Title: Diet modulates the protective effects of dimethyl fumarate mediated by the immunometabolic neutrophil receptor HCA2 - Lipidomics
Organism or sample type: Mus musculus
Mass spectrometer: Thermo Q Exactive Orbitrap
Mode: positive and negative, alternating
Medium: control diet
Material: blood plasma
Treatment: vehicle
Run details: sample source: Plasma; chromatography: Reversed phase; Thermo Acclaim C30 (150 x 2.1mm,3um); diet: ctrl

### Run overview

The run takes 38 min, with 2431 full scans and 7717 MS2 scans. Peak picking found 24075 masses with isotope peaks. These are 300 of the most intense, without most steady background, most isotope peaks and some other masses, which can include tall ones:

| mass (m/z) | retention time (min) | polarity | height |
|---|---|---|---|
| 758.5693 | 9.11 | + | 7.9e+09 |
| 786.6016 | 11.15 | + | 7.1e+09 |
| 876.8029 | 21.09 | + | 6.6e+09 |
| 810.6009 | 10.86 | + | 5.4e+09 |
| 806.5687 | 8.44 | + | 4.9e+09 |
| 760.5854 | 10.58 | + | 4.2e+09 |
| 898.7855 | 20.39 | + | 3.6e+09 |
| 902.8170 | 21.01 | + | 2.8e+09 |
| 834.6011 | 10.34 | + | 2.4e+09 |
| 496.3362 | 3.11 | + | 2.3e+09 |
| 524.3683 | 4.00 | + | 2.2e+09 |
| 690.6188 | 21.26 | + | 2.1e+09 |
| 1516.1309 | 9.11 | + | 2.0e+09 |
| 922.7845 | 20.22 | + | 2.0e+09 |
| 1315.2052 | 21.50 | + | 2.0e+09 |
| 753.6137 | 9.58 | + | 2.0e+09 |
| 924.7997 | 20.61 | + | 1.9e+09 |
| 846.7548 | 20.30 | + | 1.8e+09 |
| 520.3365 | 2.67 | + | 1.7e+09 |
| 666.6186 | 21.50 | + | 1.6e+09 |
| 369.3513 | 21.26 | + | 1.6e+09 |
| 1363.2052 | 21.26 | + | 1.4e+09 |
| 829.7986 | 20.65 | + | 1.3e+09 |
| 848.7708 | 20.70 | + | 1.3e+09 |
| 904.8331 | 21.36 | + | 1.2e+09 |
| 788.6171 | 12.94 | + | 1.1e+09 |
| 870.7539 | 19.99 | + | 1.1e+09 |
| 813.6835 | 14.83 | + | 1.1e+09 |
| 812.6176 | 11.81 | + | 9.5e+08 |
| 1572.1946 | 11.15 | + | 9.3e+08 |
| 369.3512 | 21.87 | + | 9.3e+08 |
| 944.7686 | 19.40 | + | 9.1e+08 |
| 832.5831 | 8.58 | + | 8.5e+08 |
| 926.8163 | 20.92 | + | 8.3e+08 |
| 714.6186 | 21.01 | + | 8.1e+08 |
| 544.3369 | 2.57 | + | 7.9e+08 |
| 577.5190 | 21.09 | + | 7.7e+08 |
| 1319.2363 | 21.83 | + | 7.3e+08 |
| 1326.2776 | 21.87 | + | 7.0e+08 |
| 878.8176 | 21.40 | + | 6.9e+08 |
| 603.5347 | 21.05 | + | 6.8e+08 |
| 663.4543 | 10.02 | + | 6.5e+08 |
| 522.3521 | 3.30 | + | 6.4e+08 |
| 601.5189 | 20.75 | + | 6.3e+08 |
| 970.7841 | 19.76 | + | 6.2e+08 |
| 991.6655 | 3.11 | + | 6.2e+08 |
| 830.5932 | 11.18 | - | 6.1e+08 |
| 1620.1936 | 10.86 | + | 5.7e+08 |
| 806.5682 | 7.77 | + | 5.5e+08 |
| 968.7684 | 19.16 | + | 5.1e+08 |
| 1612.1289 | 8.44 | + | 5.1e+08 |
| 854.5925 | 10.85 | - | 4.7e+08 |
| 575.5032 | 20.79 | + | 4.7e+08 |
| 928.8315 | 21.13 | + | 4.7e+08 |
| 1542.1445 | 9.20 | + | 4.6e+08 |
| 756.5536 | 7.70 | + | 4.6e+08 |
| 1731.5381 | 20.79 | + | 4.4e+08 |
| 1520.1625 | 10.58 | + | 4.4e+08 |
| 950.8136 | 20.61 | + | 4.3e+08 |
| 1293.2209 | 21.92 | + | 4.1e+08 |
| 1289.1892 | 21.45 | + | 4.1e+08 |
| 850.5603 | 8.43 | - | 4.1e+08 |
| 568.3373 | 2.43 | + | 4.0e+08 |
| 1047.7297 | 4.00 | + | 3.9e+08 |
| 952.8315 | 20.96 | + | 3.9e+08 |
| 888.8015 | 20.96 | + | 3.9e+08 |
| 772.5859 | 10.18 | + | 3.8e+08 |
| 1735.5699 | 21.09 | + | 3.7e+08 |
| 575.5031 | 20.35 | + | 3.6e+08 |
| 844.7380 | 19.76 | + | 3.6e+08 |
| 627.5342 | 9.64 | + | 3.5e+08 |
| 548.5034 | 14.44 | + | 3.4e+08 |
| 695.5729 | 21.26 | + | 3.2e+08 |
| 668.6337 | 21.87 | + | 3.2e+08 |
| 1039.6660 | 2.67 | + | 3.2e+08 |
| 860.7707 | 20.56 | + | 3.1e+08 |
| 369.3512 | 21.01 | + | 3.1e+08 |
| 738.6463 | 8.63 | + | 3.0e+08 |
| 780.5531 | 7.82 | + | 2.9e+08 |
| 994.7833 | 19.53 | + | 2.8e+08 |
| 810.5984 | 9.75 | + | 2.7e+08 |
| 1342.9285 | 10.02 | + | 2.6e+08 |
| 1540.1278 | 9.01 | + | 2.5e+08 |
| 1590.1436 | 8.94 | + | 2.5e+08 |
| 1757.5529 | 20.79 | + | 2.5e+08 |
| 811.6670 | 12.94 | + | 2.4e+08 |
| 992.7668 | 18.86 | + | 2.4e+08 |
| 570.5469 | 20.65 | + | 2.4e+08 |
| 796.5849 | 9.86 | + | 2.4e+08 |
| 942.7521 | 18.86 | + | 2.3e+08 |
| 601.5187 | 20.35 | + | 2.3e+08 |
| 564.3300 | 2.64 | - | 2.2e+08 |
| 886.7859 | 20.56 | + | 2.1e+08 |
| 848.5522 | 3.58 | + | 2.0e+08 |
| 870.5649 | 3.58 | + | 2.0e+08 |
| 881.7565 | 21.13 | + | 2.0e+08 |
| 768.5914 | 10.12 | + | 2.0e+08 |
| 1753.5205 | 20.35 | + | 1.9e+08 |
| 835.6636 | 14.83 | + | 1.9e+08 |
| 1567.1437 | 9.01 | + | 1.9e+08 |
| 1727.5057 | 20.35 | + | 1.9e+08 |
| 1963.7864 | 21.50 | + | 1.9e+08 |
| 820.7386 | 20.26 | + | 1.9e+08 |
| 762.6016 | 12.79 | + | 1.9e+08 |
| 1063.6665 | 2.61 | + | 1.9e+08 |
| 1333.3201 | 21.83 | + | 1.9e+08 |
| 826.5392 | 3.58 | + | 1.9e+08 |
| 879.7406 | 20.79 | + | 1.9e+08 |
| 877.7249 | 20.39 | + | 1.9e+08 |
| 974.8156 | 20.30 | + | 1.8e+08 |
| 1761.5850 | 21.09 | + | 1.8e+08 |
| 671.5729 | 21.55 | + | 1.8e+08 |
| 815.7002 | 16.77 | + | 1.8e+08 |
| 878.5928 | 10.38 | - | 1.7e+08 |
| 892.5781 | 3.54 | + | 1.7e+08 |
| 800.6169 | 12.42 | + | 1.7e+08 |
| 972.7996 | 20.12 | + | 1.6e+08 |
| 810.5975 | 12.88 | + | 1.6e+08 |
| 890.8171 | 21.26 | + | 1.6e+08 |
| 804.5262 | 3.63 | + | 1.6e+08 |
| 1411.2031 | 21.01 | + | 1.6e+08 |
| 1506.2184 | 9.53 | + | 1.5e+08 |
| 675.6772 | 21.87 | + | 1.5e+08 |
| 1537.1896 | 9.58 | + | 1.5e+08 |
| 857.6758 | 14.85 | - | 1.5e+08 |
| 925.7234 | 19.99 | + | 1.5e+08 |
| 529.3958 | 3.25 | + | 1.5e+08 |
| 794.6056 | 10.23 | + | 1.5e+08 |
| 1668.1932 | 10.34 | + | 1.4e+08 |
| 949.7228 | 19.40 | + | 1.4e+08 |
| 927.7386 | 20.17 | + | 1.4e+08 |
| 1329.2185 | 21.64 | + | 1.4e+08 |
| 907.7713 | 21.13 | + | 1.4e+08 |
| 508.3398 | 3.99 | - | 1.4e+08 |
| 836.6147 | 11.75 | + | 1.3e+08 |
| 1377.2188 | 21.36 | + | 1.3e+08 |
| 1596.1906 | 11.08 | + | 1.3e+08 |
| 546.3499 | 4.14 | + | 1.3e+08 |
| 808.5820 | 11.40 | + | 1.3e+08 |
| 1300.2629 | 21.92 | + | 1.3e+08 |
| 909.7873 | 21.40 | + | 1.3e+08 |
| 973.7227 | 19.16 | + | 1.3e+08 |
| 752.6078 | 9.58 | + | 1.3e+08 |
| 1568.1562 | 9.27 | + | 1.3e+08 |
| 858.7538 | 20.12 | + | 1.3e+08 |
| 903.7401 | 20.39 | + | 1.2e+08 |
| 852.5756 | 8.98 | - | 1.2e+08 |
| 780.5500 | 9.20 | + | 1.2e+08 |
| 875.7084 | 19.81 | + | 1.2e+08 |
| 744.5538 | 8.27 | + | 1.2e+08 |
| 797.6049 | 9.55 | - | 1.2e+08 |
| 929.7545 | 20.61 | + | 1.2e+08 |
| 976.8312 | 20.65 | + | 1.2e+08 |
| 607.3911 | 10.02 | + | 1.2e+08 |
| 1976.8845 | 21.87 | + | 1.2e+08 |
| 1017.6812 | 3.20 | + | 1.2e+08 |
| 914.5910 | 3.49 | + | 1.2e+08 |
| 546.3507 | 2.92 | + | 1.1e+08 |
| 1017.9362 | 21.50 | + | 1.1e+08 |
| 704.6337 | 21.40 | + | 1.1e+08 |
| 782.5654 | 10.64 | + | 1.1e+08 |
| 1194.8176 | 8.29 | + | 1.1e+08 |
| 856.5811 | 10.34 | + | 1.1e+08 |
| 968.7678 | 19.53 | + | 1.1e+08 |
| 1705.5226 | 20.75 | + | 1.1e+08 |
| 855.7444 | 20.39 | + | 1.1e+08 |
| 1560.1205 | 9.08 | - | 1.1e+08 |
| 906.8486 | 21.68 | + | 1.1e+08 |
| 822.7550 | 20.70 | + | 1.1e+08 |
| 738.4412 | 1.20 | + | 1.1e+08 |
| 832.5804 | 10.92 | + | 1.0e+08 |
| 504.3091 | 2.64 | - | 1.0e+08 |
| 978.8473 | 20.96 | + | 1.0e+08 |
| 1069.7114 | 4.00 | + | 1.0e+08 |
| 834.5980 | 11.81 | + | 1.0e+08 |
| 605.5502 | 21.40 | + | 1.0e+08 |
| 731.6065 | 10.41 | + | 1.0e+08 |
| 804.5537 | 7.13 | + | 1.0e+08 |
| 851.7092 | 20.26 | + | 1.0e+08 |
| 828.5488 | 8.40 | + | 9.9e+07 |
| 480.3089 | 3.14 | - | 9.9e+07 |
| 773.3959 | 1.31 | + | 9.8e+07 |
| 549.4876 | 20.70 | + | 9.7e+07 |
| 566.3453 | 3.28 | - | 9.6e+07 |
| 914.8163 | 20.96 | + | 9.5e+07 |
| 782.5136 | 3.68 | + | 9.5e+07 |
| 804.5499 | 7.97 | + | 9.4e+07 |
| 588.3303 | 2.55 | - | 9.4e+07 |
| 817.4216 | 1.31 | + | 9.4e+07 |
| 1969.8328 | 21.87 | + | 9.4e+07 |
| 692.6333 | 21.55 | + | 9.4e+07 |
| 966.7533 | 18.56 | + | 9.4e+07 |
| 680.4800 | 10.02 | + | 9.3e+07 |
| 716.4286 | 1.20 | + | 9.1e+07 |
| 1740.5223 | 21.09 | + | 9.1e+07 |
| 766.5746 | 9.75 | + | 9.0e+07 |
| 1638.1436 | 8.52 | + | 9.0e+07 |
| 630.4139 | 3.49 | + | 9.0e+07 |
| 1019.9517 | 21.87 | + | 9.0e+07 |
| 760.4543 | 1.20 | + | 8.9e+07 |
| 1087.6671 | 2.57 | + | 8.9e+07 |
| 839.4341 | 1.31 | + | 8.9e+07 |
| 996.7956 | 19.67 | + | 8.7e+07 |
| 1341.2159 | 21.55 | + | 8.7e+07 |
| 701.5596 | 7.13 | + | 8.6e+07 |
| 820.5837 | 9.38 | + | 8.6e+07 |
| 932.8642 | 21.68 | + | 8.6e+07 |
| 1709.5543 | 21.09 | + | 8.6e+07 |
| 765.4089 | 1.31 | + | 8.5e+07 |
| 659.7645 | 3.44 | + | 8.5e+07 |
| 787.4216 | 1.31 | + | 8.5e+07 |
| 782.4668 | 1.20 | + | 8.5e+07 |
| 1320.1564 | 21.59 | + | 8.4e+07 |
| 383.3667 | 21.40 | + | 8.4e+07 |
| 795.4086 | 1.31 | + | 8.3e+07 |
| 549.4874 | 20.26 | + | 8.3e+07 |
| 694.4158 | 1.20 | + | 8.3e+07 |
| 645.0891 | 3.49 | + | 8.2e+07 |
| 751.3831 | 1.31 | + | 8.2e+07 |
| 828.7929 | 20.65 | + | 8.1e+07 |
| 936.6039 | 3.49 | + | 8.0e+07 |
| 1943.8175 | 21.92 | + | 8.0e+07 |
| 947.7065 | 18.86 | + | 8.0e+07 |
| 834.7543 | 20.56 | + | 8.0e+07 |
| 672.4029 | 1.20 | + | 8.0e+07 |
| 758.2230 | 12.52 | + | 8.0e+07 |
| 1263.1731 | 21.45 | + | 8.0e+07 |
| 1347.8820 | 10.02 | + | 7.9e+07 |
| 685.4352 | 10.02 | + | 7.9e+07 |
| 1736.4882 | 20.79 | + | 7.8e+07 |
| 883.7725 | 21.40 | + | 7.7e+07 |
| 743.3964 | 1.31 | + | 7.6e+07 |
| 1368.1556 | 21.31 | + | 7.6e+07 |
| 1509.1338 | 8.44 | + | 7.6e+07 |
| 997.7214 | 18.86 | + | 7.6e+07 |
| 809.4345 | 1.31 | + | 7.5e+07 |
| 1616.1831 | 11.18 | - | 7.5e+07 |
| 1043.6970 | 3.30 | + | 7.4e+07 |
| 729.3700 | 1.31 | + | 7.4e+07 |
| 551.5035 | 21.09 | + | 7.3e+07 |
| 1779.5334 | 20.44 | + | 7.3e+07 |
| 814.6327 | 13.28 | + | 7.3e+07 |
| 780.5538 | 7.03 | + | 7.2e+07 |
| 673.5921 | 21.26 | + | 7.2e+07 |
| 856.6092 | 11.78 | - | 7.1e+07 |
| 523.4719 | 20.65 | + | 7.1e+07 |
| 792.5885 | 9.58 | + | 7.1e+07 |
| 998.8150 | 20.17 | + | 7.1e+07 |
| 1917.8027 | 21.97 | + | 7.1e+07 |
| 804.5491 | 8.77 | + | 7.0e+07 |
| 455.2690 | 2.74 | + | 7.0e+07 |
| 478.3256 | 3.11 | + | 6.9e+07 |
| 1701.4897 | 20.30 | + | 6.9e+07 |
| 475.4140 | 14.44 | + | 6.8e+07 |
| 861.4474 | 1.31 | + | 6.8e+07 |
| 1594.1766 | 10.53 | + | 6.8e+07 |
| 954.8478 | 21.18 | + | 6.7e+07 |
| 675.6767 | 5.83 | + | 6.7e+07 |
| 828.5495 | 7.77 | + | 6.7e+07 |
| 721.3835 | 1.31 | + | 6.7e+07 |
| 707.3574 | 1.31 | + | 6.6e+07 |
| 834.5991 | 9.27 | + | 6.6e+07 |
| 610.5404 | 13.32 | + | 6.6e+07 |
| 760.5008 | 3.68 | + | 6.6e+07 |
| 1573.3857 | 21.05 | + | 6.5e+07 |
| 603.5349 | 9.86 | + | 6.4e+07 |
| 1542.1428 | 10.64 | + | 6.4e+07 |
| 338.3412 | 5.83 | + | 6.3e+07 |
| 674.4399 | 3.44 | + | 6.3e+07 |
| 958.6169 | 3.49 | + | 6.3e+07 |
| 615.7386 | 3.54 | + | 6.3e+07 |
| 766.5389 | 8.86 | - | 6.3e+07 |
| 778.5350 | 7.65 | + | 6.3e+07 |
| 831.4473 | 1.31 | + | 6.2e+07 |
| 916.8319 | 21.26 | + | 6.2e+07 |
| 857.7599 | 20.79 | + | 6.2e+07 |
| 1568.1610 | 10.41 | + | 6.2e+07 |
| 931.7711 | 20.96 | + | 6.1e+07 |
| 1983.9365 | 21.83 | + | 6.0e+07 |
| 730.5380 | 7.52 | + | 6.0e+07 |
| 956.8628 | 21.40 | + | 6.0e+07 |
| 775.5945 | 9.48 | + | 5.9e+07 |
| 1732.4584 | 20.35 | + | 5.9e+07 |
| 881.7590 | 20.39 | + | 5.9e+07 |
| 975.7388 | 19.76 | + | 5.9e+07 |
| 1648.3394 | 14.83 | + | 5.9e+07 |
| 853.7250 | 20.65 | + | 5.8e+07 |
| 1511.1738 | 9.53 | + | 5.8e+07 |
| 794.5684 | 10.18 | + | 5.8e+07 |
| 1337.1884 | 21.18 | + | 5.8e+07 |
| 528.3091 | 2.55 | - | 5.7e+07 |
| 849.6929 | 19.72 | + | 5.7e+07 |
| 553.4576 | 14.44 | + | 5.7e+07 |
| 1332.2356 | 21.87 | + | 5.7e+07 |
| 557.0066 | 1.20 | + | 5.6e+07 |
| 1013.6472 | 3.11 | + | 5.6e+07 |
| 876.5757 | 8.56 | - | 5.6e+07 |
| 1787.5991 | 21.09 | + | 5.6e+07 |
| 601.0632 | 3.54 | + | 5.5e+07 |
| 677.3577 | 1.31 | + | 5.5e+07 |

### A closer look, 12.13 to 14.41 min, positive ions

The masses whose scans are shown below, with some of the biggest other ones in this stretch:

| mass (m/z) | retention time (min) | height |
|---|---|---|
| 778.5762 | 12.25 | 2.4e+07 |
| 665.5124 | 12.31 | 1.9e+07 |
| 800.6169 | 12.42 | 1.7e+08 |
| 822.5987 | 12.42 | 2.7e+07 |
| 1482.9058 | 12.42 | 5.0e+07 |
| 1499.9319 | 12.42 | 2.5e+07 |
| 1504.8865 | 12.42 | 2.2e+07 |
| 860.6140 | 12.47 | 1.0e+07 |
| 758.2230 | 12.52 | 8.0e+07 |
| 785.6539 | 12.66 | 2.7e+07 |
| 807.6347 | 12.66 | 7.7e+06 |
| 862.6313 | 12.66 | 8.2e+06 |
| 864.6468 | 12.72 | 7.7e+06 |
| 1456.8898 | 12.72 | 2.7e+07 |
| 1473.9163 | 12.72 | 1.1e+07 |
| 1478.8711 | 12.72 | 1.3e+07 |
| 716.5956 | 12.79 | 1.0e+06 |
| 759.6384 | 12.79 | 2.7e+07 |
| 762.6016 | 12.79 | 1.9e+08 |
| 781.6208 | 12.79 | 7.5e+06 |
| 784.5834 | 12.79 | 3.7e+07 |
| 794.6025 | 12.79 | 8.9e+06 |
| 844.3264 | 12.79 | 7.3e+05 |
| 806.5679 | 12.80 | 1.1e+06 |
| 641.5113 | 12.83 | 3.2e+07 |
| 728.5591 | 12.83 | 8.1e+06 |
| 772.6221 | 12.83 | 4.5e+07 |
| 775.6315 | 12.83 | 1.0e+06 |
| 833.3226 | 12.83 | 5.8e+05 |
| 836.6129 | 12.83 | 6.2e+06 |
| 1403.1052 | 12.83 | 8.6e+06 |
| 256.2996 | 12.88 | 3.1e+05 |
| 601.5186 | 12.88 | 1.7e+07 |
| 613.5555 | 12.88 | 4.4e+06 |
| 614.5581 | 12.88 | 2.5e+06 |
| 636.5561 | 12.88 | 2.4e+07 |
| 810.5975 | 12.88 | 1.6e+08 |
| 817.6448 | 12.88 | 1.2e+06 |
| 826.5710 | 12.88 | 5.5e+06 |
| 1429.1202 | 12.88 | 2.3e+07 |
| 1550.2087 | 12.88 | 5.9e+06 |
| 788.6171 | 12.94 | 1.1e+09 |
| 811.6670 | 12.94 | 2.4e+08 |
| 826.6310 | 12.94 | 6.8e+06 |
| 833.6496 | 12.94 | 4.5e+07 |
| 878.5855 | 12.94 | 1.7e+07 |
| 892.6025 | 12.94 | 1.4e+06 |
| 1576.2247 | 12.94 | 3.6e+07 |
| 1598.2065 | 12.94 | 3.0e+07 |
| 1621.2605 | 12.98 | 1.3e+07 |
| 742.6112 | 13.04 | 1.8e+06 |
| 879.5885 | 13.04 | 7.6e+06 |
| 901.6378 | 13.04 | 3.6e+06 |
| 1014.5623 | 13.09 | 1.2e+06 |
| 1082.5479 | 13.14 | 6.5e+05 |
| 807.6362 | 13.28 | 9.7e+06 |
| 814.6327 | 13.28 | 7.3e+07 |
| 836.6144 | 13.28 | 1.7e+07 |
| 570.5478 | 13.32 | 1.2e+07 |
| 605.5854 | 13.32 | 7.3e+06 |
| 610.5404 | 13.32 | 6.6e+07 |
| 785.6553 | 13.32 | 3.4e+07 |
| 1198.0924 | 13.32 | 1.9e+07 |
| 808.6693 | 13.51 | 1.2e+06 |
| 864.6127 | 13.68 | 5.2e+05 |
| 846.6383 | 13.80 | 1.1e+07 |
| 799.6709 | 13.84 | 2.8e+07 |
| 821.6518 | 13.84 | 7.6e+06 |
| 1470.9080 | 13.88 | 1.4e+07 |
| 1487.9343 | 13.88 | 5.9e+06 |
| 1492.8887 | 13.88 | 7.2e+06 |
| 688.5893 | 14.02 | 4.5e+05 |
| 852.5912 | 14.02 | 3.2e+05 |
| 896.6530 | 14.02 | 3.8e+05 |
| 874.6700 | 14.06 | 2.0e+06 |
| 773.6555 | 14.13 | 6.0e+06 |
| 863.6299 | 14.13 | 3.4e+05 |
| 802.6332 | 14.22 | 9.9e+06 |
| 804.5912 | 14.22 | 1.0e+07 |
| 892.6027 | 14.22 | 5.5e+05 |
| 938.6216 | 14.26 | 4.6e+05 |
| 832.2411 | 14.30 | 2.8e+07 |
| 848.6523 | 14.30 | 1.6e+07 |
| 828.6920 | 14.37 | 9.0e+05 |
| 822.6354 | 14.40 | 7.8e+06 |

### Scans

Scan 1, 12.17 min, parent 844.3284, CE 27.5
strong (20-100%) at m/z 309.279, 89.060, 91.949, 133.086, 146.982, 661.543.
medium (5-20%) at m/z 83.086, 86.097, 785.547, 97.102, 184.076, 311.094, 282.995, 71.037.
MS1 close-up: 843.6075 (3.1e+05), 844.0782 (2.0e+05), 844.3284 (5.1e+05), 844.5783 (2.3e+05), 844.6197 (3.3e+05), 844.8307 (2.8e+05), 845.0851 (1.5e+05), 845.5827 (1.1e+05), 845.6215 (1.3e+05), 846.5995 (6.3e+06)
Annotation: Low-mass fragments fit 97.102 C7H13+, 89.060 C4H9O2+, 86.097 C5H12N+, 83.086 C6H11+. The spectrum may be mixed.

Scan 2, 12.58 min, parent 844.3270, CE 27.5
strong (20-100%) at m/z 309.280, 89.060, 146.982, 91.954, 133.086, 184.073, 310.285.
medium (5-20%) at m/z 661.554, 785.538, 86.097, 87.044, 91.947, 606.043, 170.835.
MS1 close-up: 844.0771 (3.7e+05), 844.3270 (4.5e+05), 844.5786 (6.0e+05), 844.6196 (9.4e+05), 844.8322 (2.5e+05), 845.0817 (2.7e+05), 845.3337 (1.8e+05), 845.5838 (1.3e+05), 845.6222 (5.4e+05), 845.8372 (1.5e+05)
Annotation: Low-mass fragments fit 89.060 C4H9O2+, 87.044 C4H7O2+, 86.097 C5H12N+. The spectrum may be mixed.

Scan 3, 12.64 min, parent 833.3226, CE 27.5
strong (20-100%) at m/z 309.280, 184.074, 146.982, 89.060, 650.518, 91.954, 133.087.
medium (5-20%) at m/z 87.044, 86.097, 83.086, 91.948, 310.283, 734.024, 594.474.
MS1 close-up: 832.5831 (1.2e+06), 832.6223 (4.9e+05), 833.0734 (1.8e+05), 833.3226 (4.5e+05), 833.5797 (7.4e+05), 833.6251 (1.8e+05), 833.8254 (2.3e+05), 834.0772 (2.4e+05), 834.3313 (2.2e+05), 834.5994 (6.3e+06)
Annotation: Low-mass fragments fit 89.060 C4H9O2+, 87.044 C4H7O2+, 86.097 C5H12N+, 83.086 C6H11+. The spectrum may be mixed.

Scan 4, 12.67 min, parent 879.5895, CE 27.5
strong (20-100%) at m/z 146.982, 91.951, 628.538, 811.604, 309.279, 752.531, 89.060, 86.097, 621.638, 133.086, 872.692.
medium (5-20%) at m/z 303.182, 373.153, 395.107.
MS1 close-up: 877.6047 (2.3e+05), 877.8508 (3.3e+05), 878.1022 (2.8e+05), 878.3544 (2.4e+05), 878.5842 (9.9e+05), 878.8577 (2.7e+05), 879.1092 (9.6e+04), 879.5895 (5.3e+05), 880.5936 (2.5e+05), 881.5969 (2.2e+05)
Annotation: Low-mass fragments fit 89.060 C4H9O2+, 86.097 C5H12N+.

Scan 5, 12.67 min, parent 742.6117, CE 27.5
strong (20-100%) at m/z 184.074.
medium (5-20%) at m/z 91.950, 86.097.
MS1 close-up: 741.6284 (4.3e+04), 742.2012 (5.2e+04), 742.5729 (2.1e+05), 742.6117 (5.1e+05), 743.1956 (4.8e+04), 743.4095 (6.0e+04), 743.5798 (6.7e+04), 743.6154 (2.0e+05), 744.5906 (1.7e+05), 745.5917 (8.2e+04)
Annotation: Low-mass fragments fit 86.097 C5H12N+. Formula candidates: C43H85NO6P+, score 0.36.

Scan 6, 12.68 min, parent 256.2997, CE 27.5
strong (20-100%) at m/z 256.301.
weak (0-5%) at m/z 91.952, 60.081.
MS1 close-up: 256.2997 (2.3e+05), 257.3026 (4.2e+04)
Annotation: Tentative composition C17H38N+. A better scan would help confirm this.

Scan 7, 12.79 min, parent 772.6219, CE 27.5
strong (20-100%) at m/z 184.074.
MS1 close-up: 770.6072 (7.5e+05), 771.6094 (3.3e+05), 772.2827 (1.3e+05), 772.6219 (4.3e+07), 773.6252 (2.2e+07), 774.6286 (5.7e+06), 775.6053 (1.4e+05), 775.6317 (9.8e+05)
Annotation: Likely formula C44H86NO7P ([M+H]+, ion C44H87NO7P+). Estimated probability 0.89. Likely class: Glycerophospholipids.
Peak assignments:
- 184.074 = C5H15NO4P+

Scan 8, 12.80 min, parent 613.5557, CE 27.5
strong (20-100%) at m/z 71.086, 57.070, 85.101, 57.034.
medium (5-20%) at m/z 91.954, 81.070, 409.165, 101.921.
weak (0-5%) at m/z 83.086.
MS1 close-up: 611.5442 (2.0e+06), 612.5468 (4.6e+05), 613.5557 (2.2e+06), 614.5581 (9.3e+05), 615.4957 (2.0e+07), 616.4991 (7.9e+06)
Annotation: Formula candidates: C41H73O3+, score 0.85. Top candidate: [M+H]+ of C41H72O3. If C41H73O3+: assigned product ions: 85.101 C6H13+, 83.086 C6H11+, 81.070 C6H9+, 71.086 C5H11+, 57.070 C4H9+, 57.034 C3H5O+.

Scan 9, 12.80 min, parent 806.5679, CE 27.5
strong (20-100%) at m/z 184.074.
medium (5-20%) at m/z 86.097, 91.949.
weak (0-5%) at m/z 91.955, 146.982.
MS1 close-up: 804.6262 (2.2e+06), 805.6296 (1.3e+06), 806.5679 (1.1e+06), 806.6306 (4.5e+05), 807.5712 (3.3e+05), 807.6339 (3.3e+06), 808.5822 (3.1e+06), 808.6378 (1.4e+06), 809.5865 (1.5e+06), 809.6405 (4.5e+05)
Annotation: [M+H]+ of PC 38:6, C46H80NO8P. A better scan would help confirm this. Estimated probability 0.93.
Peak assignments:
- 86.097 = C5H12N+
- 184.074 = C5H15NO4P+

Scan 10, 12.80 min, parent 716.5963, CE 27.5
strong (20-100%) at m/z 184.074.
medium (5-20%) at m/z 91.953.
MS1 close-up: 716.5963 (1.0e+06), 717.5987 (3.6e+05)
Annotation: Likely the lipid PC O-33:0 (C41H84NO7P, [M+H-H2O]+). Estimated probability 0.71.
Peak assignments:
- 184.074 = C5H15NO4P+

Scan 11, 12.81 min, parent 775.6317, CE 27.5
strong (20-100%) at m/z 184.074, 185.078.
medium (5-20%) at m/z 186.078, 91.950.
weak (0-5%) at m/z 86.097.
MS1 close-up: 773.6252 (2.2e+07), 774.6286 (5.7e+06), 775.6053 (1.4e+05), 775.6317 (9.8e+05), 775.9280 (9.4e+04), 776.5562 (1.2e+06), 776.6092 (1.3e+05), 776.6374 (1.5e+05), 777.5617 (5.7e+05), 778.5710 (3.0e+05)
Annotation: Likely the lipid SM 38:1;O3 (C43H88N2O7P, [M]+). Estimated probability 0.83.
Peak assignments:
- 86.097 = C5H12N+
- 184.074 = C5H15NO4P+

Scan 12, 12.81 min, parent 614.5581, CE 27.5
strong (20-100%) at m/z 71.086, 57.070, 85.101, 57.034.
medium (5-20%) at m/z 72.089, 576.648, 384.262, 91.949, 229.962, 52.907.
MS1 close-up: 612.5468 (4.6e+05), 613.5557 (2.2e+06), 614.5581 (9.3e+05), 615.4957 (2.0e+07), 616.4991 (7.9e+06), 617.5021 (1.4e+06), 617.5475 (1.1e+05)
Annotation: Low-mass fragments fit 85.101 C6H13+, 71.086 C5H11+, 57.070 C4H9+, 57.034 C3H5O+.

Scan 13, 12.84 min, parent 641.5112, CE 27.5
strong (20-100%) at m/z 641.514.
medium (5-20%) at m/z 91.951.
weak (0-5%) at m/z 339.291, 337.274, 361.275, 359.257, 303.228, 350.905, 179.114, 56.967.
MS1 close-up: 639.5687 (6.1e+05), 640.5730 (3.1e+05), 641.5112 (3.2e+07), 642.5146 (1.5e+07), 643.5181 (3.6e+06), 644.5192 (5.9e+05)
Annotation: Tentative composition C39H70NaO5+. Estimated probability 0.77. Likely class: Glycerolipids.
Peak assignments:
- 303.228 = C18H32NaO2+
- 641.514 = precursor

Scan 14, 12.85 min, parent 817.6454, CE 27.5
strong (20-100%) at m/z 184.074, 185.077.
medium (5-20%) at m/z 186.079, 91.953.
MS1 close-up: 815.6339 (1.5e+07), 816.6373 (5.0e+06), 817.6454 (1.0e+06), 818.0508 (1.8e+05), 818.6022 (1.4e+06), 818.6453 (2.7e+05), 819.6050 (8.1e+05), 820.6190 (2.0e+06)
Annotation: Tentative composition C45H90N2O8P+.
Peak assignments:
- 184.074 = C5H15NO4P+

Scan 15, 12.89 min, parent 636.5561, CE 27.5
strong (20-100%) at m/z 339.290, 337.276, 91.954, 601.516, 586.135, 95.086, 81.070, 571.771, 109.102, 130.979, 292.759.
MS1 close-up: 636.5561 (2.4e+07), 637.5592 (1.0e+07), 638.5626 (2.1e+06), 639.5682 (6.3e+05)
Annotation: The fragments point to diacylglycerol: DG 18:1_18:2, C39H70O5, [M+NH4]+.
Peak assignments:
- 81.070 = C6H9+
- 95.086 = C7H11+
- 109.102 = C8H13+
- 337.276 = C21H37O3+
- 339.290 = C21H39O3+
- 601.516 = C39H69O4+ (loss of H2O + NH3)

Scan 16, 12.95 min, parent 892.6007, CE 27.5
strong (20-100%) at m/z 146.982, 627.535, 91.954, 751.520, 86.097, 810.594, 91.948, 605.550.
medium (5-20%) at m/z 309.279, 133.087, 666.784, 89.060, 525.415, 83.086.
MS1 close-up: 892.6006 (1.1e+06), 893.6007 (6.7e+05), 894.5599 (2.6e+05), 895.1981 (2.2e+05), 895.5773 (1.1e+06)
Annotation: Low-mass fragments fit 89.060 C4H9O2+, 86.097 C5H12N+, 83.086 C6H11+.

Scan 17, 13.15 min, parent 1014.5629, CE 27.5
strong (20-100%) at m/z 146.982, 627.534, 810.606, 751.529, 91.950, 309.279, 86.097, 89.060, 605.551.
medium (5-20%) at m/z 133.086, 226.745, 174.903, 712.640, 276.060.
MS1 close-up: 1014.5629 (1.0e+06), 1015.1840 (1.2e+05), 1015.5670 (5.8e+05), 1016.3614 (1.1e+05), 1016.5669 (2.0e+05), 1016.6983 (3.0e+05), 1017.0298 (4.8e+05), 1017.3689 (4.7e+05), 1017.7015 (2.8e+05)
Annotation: Low-mass fragments fit 89.060 C4H9O2+, 86.097 C5H12N+.

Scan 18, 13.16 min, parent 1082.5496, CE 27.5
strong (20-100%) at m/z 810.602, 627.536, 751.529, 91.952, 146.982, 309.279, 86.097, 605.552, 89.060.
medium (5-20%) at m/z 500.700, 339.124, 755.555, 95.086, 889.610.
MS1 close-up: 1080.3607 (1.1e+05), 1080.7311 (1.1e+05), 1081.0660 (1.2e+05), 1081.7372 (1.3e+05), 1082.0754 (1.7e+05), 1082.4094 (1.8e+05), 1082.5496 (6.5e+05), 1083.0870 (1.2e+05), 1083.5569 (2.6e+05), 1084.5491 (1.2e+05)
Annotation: Low-mass fragments fit 95.086 C7H11+, 89.060 C4H9O2+, 86.097 C5H12N+.

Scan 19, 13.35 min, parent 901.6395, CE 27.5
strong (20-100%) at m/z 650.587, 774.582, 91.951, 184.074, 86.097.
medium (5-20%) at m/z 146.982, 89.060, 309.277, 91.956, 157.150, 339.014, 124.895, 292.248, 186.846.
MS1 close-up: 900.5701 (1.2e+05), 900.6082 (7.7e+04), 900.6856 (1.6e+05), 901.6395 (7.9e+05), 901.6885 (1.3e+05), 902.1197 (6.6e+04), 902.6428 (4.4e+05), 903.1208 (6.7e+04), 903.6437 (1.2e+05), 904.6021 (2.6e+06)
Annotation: Low-mass fragments fit 89.060 C4H9O2+, 86.097 C5H12N+.

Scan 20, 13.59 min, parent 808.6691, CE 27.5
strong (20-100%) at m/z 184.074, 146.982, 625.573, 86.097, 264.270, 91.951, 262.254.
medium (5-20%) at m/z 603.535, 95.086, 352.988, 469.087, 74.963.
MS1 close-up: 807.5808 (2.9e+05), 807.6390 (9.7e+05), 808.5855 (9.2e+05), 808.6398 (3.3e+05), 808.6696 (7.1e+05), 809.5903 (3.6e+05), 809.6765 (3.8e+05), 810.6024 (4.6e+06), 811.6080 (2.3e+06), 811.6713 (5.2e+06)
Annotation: Low-mass fragments fit 95.086 C7H11+, 86.097 C5H12N+. The spectrum may be mixed.

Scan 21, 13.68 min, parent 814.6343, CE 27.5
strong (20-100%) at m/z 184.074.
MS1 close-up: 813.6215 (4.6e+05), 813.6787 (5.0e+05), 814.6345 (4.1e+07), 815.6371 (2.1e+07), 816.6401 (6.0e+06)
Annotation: Likely the lipid PC 38:2 (C46H88NO8P, [M+H]+). Estimated probability 0.85.
Peak assignments:
- 184.074 = C5H15NO4P+

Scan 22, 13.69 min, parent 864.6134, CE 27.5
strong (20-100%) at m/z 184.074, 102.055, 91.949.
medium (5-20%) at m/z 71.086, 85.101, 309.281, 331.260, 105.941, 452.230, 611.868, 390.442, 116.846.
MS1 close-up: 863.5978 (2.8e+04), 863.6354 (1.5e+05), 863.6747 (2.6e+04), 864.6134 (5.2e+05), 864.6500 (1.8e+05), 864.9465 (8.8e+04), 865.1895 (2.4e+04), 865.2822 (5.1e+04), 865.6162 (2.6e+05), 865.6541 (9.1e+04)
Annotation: Tentative composition C49H87NO9P+.
Peak assignments:
- 71.086 = C5H11+
- 85.101 = C6H13+
- 102.055 = C4H8NO2+
- 184.074 = C5H15NO4P+
- 309.281 = C20H37O2+

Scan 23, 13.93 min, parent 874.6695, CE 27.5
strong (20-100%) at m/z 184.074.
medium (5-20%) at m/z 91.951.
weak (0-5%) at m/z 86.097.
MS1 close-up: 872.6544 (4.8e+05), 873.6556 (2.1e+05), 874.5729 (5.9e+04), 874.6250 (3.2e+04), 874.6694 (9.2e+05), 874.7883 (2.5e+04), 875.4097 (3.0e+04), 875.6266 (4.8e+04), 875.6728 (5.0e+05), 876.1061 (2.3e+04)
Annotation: [M+H]+ of PC O-44:7, C52H92NO7P (rule-based lipid annotation). Only the total of carbons and double bonds is known.
Peak assignments:
- 86.097 = C5H12N+
- 184.074 = C5H15NO4P+

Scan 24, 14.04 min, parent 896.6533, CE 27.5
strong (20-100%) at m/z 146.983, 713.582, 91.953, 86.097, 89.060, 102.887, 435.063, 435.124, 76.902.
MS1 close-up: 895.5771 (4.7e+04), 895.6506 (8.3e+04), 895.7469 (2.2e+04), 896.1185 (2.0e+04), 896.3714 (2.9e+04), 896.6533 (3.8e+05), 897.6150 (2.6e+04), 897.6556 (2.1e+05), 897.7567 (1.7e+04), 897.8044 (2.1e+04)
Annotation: Comes out with scan 23, and together they fit one molecule, C52H92NO7P, as [M+H]+ there and [M+Na]+ here. The ion is then C52H92NNaO7P+.
Peak assignments:
- 86.097 = C5H12N+
- 146.983 = C2H5NaO4P+

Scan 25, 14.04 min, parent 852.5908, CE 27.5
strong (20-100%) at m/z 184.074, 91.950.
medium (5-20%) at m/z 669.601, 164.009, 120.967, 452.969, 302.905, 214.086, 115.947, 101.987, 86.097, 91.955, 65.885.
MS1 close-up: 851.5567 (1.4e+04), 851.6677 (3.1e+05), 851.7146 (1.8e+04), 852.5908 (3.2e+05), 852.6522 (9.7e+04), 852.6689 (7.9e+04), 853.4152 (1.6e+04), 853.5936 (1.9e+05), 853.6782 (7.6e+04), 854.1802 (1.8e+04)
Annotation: A weak lead: PC 38:2, C46H88NO8P, [M+K]+. This ion alone may not settle the call. Estimated probability 0.54.
Peak assignments:
- 86.097 = C5H12N+

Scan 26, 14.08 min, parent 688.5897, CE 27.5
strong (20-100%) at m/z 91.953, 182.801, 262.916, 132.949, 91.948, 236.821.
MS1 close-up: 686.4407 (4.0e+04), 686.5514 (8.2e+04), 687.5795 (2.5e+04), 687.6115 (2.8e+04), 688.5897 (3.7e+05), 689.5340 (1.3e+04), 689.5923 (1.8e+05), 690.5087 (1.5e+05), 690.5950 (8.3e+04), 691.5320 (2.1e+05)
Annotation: Reads as inorganic or metal-containing ion. Estimated probability 0.65.

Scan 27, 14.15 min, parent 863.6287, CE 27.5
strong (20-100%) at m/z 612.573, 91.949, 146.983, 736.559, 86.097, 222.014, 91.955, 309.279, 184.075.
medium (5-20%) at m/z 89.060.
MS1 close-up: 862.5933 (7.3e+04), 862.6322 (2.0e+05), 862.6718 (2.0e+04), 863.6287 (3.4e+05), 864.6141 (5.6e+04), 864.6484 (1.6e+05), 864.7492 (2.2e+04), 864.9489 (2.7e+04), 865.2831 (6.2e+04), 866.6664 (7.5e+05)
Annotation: Low-mass fragments fit 89.060 C4H9O2+, 86.097 C5H12N+.

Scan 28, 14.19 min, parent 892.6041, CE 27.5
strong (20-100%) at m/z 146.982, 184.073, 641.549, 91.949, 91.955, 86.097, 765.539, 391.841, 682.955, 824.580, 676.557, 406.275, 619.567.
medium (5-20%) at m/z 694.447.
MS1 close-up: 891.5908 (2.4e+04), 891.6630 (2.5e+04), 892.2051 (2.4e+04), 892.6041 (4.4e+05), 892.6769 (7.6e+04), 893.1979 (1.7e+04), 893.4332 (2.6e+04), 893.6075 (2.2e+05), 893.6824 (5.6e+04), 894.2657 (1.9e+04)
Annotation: Low-mass fragments fit 86.097 C5H12N+.

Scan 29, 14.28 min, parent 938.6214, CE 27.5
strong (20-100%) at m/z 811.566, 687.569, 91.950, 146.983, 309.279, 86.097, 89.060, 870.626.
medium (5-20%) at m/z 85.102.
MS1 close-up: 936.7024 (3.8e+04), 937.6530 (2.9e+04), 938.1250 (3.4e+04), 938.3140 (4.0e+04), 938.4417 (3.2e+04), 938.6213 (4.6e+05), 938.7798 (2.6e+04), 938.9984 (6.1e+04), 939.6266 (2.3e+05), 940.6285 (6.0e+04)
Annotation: Low-mass fragments fit 89.060 C4H9O2+, 86.097 C5H12N+, 85.102 C6H13+.

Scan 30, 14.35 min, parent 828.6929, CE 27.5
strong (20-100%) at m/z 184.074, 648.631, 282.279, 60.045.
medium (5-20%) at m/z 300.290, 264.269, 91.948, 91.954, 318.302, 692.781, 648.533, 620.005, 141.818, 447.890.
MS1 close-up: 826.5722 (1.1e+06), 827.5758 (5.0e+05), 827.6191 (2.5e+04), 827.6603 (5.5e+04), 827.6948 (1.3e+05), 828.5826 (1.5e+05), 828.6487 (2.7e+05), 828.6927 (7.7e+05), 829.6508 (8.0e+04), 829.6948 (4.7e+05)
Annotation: Precursor loses C6H12O6 to 648.631. Low-mass fragments fit 60.045 C2H6NO+.

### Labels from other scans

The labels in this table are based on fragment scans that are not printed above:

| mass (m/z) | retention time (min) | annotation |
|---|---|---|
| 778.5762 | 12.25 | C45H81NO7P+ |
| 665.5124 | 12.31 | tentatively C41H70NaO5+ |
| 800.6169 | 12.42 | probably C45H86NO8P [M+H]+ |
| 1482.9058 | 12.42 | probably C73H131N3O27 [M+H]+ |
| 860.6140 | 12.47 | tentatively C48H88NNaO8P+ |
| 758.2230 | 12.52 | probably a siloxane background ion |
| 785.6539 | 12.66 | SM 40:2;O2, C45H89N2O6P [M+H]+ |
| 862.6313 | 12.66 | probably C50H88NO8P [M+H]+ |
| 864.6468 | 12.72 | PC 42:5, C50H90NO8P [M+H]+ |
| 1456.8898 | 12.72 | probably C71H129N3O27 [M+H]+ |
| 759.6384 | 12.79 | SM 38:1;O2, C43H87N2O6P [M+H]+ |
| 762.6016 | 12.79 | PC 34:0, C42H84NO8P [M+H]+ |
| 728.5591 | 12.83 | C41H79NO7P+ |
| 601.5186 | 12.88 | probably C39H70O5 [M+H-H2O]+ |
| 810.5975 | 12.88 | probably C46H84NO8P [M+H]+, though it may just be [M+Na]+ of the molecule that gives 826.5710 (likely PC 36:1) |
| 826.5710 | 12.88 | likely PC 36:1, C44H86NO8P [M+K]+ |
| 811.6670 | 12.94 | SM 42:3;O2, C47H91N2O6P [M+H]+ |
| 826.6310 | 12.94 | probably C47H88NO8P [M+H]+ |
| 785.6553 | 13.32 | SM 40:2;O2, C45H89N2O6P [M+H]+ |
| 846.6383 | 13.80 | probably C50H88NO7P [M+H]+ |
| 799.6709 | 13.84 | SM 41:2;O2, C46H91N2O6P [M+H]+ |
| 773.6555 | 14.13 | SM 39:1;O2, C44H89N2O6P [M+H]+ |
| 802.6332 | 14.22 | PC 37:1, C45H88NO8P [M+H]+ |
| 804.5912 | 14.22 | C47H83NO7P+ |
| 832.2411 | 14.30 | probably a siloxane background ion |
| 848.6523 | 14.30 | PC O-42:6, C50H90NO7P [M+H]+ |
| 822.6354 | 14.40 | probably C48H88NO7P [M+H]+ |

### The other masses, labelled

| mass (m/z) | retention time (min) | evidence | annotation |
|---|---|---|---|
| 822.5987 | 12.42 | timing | probably [M+Na]+ of the molecule that gives 800.6169 (C45H86NO8P) |
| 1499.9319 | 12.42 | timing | probably [M+NH4]+ of the molecule that gives 1482.9058 (C73H131N3O27) |
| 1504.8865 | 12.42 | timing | probably [M+Na]+ of the molecule that gives 1482.9058 (C73H131N3O27) |
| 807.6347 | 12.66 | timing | probably [M+Na]+ of the molecule that gives 785.6539 (SM 40:2;O2) |
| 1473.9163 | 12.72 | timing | probably [M+NH4]+ of the molecule that gives 1456.8898 (C71H129N3O27) |
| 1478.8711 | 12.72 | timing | probably [M+Na]+ of the molecule that gives 1456.8898 (C71H129N3O27) |
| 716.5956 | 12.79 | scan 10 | likely PC O-33:0, C41H84NO7P [M+H-H2O]+ |
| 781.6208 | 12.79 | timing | probably [M+Na]+ of the molecule that gives 759.6384 (SM 38:1;O2) |
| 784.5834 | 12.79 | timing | probably [M+Na]+ of the molecule that gives 762.6016 (PC 34:0) |
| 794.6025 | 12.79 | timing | probably [M+Na]+ of the molecule that gives 772.6221 (C44H86NO7P) |
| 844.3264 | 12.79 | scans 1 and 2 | unlabelled |
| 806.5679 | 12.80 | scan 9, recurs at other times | likely PC 38:6, C46H80NO8P [M+H]+ (perhaps background, or a peak's tail) |
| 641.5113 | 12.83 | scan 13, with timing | probably [M+Na]+ of the molecule that gives 636.5561 (DG 18:1_18:2) |
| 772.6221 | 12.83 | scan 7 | probably C44H86NO7P [M+H]+ |
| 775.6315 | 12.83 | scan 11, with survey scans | probably an isotope peak of 772.6221, and not the ion that its scan alone suggests |
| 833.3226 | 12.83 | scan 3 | unlabelled |
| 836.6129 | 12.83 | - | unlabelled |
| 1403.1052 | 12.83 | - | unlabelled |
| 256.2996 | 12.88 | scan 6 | tentatively C17H38N+ |
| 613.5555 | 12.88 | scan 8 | unlabelled |
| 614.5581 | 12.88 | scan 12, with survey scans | probably an isotope peak of 613.5555 |
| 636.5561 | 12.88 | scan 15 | DG 18:1_18:2, C39H70O5 [M+NH4]+ |
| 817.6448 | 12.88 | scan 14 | tentatively C45H90N2O8P+ |
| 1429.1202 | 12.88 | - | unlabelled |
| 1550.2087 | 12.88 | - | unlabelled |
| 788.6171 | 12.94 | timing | probably [M+H]+ of the molecule that gives 826.5710 (likely PC 36:1) |
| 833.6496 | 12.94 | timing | probably [M+Na]+ of the molecule that gives 811.6670 (SM 42:3;O2) |
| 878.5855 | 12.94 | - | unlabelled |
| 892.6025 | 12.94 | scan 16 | unlabelled |
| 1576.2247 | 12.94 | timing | probably [2M+H]+ of the molecule that gives 826.5710 (likely PC 36:1) |
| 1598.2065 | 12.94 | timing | probably [2M+Na]+ of the molecule that gives 826.5710 (likely PC 36:1) |
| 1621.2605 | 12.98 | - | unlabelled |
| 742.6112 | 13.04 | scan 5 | unlabelled |
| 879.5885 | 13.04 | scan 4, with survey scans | probably an isotope peak of 878.5855 |
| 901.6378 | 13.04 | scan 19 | unlabelled |
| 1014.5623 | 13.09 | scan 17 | unlabelled |
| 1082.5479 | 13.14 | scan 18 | unlabelled |
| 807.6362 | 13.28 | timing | probably [M+Na]+ of the molecule that gives 785.6553 (SM 40:2;O2) |
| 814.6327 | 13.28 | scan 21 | likely PC 38:2, C46H88NO8P [M+H]+ |
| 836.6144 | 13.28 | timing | probably [M+Na]+ of the molecule that gives 814.6327 (likely PC 38:2) |
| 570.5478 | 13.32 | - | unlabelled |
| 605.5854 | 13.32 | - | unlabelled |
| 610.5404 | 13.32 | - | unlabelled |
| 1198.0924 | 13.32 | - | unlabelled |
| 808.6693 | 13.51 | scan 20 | unlabelled |
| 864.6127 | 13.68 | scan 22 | tentatively C49H87NO9P+ |
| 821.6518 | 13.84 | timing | probably [M+Na]+ of the molecule that gives 799.6709 (SM 41:2;O2) |
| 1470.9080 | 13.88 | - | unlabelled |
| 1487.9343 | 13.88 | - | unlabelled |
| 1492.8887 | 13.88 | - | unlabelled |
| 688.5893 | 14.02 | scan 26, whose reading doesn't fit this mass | unlabelled |
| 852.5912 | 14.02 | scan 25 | tentatively PC 38:2, C46H88NO8P [M+K]+ |
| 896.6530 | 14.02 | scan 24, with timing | probably [M+Na]+ of the molecule that gives 874.6700 (PC O-44:7) |
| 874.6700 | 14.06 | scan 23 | PC O-44:7, C52H92NO7P [M+H]+ |
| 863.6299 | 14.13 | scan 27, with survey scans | probably an isotope peak of 862.6309 |
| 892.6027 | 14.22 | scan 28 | unlabelled |
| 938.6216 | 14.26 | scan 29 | unlabelled |
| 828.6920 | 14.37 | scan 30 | unlabelled |

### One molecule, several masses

- At 12.42 min, 2 masses probably come from one molecule, C45H86NO8P: 800.6169 [M+H]+ and 822.5987 [M+Na]+.
- At 12.42 min, 3 masses probably come from one molecule, C73H131N3O27: 1482.9058 [M+H]+, 1504.8865 [M+Na]+ and 1499.9319 [M+NH4]+.
- At 12.66 min, 2 masses probably come from one molecule, SM 40:2;O2 (C45H89N2O6P): 785.6539 [M+H]+ and 807.6347 [M+Na]+.
- At 12.72 min, 3 masses probably come from one molecule, C71H129N3O27: 1456.8898 [M+H]+, 1478.8711 [M+Na]+ and 1473.9163 [M+NH4]+.
- At 12.79 min, 2 masses probably come from one molecule, PC 34:0 (C42H84NO8P): 762.6016 [M+H]+ and 784.5834 [M+Na]+.
- At 12.79 min, 2 masses probably come from one molecule, SM 38:1;O2 (C43H87N2O6P): 759.6384 [M+H]+ and 781.6208 [M+Na]+.
- At 12.83 min, 2 masses probably come from one molecule, C44H86NO7P: 772.6221 [M+H]+ and 794.6025 [M+Na]+.
- At 12.88 min, 2 masses probably come from one molecule, DG 18:1_18:2 (C39H70O5): 636.5561 [M+NH4]+ and 641.5113 [M+Na]+.
- At 12.88 min, 4 masses probably come from one molecule, likely PC 36:1 (C44H86NO8P): 826.5710 [M+K]+, 788.6171 [M+H]+, 1576.2247 [2M+H]+ and 1598.2065 [2M+Na]+.
- At 12.94 min, 2 masses probably come from one molecule, SM 42:3;O2 (C47H91N2O6P): 811.6670 [M+H]+ and 833.6496 [M+Na]+.
- At 13.28 min, 2 masses probably come from one molecule, likely PC 38:2 (C46H88NO8P): 814.6327 [M+H]+ and 836.6144 [M+Na]+.
- At 13.32 min, 2 masses probably come from one molecule, SM 40:2;O2 (C45H89N2O6P): 785.6553 [M+H]+ and 807.6362 [M+Na]+.
- At 13.84 min, 2 masses probably come from one molecule, SM 41:2;O2 (C46H91N2O6P): 799.6709 [M+H]+ and 821.6518 [M+Na]+.
- At 14.06 min, 2 masses probably come from one molecule, PC O-44:7 (C52H92NO7P): 874.6700 [M+H]+ and 896.6530 [M+Na]+.